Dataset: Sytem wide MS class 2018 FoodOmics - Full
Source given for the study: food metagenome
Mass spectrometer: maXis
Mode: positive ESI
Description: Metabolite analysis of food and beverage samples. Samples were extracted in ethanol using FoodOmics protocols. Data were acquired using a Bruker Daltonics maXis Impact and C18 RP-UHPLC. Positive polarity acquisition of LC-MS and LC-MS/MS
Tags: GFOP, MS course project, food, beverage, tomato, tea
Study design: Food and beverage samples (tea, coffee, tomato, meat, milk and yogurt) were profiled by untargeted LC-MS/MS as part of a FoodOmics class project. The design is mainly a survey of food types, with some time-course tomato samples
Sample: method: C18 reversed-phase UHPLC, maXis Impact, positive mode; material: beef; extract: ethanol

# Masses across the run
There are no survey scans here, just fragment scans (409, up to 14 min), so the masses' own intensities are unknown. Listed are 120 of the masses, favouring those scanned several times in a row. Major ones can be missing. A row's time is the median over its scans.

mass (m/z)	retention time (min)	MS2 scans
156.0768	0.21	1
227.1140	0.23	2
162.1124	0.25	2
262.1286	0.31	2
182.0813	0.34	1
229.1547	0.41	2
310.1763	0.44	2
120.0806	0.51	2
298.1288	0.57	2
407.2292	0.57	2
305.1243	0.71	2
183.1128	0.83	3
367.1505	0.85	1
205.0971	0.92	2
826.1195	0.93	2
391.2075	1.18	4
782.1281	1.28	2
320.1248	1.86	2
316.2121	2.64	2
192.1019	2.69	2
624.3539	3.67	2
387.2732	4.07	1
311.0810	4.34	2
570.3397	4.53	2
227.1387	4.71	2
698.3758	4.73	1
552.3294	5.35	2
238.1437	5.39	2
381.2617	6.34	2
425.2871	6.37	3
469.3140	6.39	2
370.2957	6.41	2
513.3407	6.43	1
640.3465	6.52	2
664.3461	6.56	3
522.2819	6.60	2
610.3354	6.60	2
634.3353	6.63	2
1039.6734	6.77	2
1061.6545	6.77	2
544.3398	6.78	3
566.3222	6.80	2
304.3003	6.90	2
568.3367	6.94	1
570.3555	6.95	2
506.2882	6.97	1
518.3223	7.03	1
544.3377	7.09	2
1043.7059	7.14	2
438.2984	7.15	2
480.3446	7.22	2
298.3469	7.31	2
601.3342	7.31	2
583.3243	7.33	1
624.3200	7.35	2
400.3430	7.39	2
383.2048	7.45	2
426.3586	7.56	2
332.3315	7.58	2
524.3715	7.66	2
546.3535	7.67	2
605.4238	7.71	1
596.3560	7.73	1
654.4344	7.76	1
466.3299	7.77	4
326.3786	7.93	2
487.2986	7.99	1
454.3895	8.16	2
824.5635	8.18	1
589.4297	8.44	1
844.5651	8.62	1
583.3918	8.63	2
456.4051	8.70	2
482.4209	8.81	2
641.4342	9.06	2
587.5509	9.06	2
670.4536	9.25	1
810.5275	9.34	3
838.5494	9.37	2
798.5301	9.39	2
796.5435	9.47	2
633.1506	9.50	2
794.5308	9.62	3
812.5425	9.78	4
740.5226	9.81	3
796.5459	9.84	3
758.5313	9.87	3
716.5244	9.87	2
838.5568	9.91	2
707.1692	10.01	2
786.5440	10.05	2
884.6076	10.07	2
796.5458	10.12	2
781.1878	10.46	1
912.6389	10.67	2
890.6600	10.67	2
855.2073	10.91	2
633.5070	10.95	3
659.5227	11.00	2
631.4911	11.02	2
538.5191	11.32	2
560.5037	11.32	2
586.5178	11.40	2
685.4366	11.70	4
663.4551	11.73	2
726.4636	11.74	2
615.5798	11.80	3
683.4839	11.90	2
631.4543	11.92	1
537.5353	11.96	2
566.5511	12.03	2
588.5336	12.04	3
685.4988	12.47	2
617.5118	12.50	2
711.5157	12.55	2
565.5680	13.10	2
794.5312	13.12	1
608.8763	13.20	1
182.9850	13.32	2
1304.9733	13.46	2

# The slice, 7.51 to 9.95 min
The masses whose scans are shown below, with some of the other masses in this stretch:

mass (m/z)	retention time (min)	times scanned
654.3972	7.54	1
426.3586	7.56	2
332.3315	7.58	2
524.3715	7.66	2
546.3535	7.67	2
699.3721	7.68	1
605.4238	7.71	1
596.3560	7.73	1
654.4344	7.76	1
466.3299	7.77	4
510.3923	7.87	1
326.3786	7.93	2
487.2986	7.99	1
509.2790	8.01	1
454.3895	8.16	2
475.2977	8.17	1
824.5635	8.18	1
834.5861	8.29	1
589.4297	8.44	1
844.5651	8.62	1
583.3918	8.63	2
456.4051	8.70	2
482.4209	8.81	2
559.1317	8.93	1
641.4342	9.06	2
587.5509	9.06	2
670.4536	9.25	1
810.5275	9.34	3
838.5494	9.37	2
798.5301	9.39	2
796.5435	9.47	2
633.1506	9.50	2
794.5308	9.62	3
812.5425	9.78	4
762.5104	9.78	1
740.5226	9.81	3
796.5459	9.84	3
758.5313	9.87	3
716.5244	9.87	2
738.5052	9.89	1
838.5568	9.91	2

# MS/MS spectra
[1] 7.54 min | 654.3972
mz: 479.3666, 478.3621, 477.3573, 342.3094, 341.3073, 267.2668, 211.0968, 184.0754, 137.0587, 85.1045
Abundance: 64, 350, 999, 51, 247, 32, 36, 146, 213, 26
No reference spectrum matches. Ranked ion formulas (unconfirmed): C33H56N3O10+ 0.08.

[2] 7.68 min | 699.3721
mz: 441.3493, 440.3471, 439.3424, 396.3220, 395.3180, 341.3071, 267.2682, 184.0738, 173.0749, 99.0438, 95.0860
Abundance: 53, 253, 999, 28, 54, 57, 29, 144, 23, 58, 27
Tentatively the lipid PI 23:1;O (C32H59O14P, [M+H]+). Estimated probability 0.79.
Fragment ions: 99.0438 C5H7O2+ | 439.3424 C26H47O5+

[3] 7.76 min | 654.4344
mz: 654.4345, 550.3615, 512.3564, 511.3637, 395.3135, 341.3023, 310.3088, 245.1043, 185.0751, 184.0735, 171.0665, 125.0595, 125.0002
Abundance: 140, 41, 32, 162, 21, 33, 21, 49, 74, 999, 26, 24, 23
Ion formula probably C32H65NO10P+. Estimated probability 0.64.
Fragment ions: 184.0735 C5H15NO4P+ | 511.3637 C29H51O7+ | 654.4345 C32H65NO10P+ precursor

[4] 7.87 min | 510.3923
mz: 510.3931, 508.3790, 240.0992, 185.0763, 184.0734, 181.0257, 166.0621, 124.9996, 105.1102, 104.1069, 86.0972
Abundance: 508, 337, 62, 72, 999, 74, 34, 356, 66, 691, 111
Ion C26H57NO6P+, likely [M+H]+ of C26H56NO6P; structure open. Estimated probability 0.98. Class: Glycerophospholipids.
Fragment ions: 86.0972 C5H12N+ | 104.1069 C5H14NO+ | 124.9996 C2H6O4P+ | 181.0257 C5H10O5P+ | 184.0734 C5H15NO4P+ | 240.0992 C8H19NO5P+ | 510.3931 C26H57NO6P+ precursor

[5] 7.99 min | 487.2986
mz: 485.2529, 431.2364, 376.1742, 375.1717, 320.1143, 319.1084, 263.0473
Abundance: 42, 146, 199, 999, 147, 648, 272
Tentatively CC(C)(C)c1cc2c(c(C(C)(C)C)c1)OP(=O)(O)Oc1c(cc(C(C)(C)C)cc1C(C)(C)C)C2 (C29H43O4P, [M+H]+). Estimated probability 0.53. Class: Organic phosphoric acids and derivatives.
Fragment ions: 263.0473 C13H12O4P+ | 319.1084 C17H20O4P+ | 375.1717 C21H28O4P+ | 431.2364 C25H36O4P+ (C4H8 lost)
Candidates for C29H43O4P [M+H]+, with the chance of each: CC(C)(C)c1cc2c(c(C(C)(C)C)c1)OP(=O)(O)Oc1c(cc(C(C)(C)C)cc1C(C)(C)C)C2 53% | CC(C)(C)c1ccc2c(C(C)(C)C)c1Cc1c(C(C)(C)C)ccc(c1C(C)(C)C)OP(=O)(O)O2 4% | COP1(=O)Oc2c(cc(C(C)(C)C)cc2C(C)(C)C)-c2cc(C(C)(C)C)cc(C(C)(C)C)c2O1 4% | CC(C)(C)c1cc2c(c(C(C)(C)C)c1)Cc1c(cc(C(C)(C)C)cc1C(C)(C)C)OP(=O)(O)O2 4% | other 35%

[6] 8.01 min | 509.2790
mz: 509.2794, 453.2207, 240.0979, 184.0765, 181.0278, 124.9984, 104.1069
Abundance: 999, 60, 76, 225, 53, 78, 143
Elutes with scan 5, and together they fit one molecule, C29H43O4P, as [M+H]+ there and [M+Na]+ here. From this scan alone: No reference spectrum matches. Ranked ion formulas (unconfirmed): C25H41N4O5S+ 0.12. Fragments with one fitting formula: 104.1069 C5H14NO+.

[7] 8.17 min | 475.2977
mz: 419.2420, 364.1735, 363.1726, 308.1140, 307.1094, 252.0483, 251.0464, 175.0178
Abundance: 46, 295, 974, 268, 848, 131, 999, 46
Ion C28H44O4P+, likely [M+H]+ of C28H43O4P; structure open. Estimated probability 0.90. Class: Organic phosphoric acids and derivatives.
Fragment ions: 251.0464 C12H12O4P+ | 307.1094 C16H20O4P+ | 363.1726 C20H28O4P+

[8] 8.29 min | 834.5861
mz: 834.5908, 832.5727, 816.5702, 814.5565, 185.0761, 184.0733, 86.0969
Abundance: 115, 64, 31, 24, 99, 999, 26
Likely the lipid PC 36:2;O3 (C44H84NO11P, [M+H]+). Estimated probability 0.76.
Fragment ions: 184.0733 C5H15NO4P+ | 834.5908 C44H85NO11P+ precursor

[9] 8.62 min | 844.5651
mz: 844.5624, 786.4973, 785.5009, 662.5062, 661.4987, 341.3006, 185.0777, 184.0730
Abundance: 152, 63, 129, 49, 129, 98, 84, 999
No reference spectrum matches. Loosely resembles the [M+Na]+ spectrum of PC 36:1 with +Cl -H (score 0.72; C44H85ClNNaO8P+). Formula: undetermined.

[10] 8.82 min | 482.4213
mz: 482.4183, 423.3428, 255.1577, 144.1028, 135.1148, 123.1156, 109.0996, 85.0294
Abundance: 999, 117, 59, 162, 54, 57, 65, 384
Composition C29H56NO4+; not identified further. This scan alone may not settle the call.

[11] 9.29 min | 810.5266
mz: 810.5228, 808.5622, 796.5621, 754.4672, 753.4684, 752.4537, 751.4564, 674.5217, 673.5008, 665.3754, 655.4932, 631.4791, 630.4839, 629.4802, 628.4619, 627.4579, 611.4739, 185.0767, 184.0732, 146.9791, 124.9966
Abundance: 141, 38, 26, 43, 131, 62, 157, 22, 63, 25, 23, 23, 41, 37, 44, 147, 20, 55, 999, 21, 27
Ion formula probably C42H78NNaO10P+. Another ion of the same compound would help confirm this. Estimated probability 0.81.
Fragment ions: 753.4684 C39H71NaO10P+ (C3H7N lost) | 810.5228 C42H78NNaO10P+ precursor

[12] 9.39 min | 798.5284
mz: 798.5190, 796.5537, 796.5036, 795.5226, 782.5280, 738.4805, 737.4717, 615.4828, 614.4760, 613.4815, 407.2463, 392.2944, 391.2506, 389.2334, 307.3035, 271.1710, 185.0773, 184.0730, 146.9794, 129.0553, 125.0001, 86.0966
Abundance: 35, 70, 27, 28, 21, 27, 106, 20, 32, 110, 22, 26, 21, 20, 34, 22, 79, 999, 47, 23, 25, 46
Likely the lipid PS 37:4 (C43H76NO10P, [M+H]+). Estimated probability 0.76.
Fragment ions: 86.0966 C5H12N+ | 184.0730 C5H15NO4P+ | 737.4717 C41H70O9P+ (C2H7NO lost) | 798.5190 C43H77NO10P+ precursor

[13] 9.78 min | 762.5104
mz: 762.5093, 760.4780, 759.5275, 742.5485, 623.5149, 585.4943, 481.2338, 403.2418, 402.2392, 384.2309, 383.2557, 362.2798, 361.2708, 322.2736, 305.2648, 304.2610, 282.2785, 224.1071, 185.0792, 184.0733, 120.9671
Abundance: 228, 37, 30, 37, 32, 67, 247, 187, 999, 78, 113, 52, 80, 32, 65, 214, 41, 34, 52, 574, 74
Ion formula probably C43H73NO8P+. This scan alone may not settle the call. Estimated probability 0.76.
Fragment ions: 184.0733 C5H15NO4P+ | 282.2785 C18H36NO+ | 383.2557 C18H40O6P+ | 402.2392 C20H37NO5P+ | 481.2338 C25H38O7P+ | 762.5093 C43H73NO8P+ precursor

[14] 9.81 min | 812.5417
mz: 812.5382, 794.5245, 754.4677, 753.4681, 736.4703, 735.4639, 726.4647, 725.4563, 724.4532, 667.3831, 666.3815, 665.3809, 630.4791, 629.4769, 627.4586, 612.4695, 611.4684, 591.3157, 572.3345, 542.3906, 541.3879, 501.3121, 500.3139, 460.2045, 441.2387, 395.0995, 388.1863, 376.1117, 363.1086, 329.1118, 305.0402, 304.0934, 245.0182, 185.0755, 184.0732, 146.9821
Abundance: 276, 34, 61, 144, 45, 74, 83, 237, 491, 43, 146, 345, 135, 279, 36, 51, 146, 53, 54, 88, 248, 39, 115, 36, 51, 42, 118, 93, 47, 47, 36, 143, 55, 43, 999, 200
Tentatively the lipid PC 36:5;O2 (C44H78NO10P, [M+H]+). This scan alone may not settle the call. Estimated probability 0.63.
Fragment ions: 184.0732 C5H15NO4P+ | 304.0934 C12H19NO6P+ | 441.2387 C23H38O6P+ | 500.3139 C26H47NO6P+ | 572.3345 C29H51NO8P+ | 611.4684 C39H63O5+ | 724.4532 C39H67NO9P+ (C5H12O lost) | 753.4681 C41H70O10P+ (C3H9N lost) | 754.4677 C40H69NO10P+ (C4H10 lost) | 812.5382 C44H79NO10P+ precursor

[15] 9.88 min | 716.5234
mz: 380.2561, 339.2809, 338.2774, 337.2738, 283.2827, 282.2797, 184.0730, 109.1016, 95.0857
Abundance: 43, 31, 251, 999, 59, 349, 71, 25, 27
[M+H]+ of C39H74NO8P; a weak lead is CCCCCC=CCC=CCCCCCCCC(=O)OCC(O)COP(=O)(O)OCCNC(=O)CCCCCCCCCCCCCCC or something close to it. Estimated probability 0.63. Class: Glycerophospholipids.
Fragment ions: 184.0730 C5H15NO4P+ | 282.2797 C18H36NO+ | 337.2738 C21H37O3+ | 380.2561 C18H39NO5P+

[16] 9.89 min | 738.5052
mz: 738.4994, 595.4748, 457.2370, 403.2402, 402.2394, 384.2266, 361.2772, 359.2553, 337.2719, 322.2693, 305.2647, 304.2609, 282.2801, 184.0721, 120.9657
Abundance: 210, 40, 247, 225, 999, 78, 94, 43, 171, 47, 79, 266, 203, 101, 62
Comes out with scan 15, and together they fit one molecule, C39H74NO8P, as [M+H]+ there and [M+Na]+ here. [M+Na]+ of C39H74NO8P; a weak lead is CCCCCC=CCC=CCCCCCCCC(=O)OCC(O)COP(=O)(O)OCCNC(=O)CCCCCCCCCCCCCCC or something close to it. Estimated probability 0.58. Class: Glycerophospholipids.
Fragment ions: 282.2801 C18H36NO+ | 304.2609 C18H35NNaO+ | 359.2553 C21H36NaO3+ | 384.2266 C18H36NNaO4P+ | 457.2370 C23H38O7P+ | 738.4994 C39H74NNaO8P+ precursor

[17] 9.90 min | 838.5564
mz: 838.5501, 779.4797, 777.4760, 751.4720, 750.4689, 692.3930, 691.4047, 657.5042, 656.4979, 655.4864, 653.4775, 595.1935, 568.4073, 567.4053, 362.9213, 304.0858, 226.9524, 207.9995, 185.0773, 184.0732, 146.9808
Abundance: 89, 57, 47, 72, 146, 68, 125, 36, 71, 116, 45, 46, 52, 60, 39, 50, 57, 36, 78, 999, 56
[M+H]+ of C46H80NO10P; a weak lead is CCCCCCCCC=CCC=CC=CC(O)CCCC(=O)OCC(COP(=O)([O-])OCC[N+](C)(C)C)OC(=O)CCCCCCCCc1oc(CCC)c(C)c1C or something close to it. Estimated probability 0.50.
Fragment ions: 184.0732 C5H15NO4P+ | 567.4053 C36H55O5+ | 655.4864 C41H68O4P+ | 750.4689 C41H69NO9P+ (C5H12O lost) | 838.5501 C46H81NO10P+ precursor

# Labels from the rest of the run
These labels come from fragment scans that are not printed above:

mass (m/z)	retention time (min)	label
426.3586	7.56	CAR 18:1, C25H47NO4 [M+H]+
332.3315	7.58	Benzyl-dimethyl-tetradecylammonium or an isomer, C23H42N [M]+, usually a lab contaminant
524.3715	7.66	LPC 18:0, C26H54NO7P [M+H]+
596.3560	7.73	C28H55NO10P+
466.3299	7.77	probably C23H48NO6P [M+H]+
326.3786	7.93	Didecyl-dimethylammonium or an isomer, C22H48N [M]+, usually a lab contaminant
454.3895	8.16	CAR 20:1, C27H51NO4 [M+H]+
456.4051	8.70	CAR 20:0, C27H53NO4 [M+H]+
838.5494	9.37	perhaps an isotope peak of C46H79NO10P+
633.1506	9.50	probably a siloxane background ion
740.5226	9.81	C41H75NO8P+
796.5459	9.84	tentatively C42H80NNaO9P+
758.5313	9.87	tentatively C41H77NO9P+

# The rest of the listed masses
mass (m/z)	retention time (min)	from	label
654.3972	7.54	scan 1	not assigned
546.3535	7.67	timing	probably [M+Na]+ of the molecule that gives 524.3715 (LPC 18:0)
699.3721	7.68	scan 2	tentatively PI 23:1;O, C32H59O14P [M+H]+
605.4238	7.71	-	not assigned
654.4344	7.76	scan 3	tentatively C32H65NO10P+
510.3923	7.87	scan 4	probably C26H56NO6P [M+H]+
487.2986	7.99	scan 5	tentatively CC(C)(C)c1cc2c(c(C(C)(C)C)c1)OP(=O)(O)Oc1c(cc(C(C)(C)C)cc1C(C)(C)C)C2, C29H43O4P [M+H]+, usually a lab contaminant
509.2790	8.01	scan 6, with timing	probably [M+Na]+ of the molecule that gives 487.2986 (C29H43O4P), usually a lab contaminant
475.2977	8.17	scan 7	probably C28H43O4P [M+H]+
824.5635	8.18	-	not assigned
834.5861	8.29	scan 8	likely PC 36:2;O3, C44H84NO11P [M+H]+
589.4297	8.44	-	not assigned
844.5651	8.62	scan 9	not assigned
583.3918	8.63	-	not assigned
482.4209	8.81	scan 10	probably C29H56NO4+
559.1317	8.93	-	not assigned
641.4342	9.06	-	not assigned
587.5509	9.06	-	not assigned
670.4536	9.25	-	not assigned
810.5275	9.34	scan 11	tentatively C42H78NNaO10P+
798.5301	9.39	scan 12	likely PS 37:4, C43H76NO10P [M+H]+
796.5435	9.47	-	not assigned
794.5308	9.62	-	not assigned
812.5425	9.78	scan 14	tentatively PC 36:5;O2, C44H78NO10P [M+H]+
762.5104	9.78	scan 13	tentatively C43H73NO8P+
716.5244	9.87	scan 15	tentatively CCCCCC=CCC=CCCCCCCCC(=O)OCC(O)COP(=O)(O)OCCNC(=O)CCCCCCCCCCCCCCC or an isomer, C39H74NO8P [M+H]+
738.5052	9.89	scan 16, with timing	probably [M+Na]+ of the molecule that gives 716.5244 (C39H74NO8P)
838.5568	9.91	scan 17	tentatively CCCCCCCCC=CCC=CC=CC(O)CCCC(=O)OCC(COP(=O)([O-])OCC[N+](C)(C)C)OC(=O)CCCCCCCCc1oc(CCC)c(C)c1C or an isomer, C46H80NO10P [M+H]+

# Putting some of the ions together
- At 7.66 min, 2 masses probably come from one molecule, LPC 18:0 (C26H54NO7P): 524.3715 [M+H]+ and 546.3535 [M+Na]+.
- At 7.99 min, 2 masses probably come from one molecule, tentatively CC(C)(C)c1cc2c(c(C(C)(C)C)c1)OP(=O)(O)Oc1c(cc(C(C)(C)C)cc1C(C)(C)C)C2 (C29H43O4P), usually a lab contaminant: 487.2986 [M+H]+ and 509.2790 [M+Na]+.
- At 9.87 min, 2 masses probably come from one molecule, tentatively CCCCCC=CCC=CCCCCCCCC(=O)OCC(O)COP(=O)(O)OCCNC(=O)CCCCCCCCCCCCCCC or an isomer (C39H74NO8P): 716.5244 [M+H]+ and 738.5052 [M+Na]+.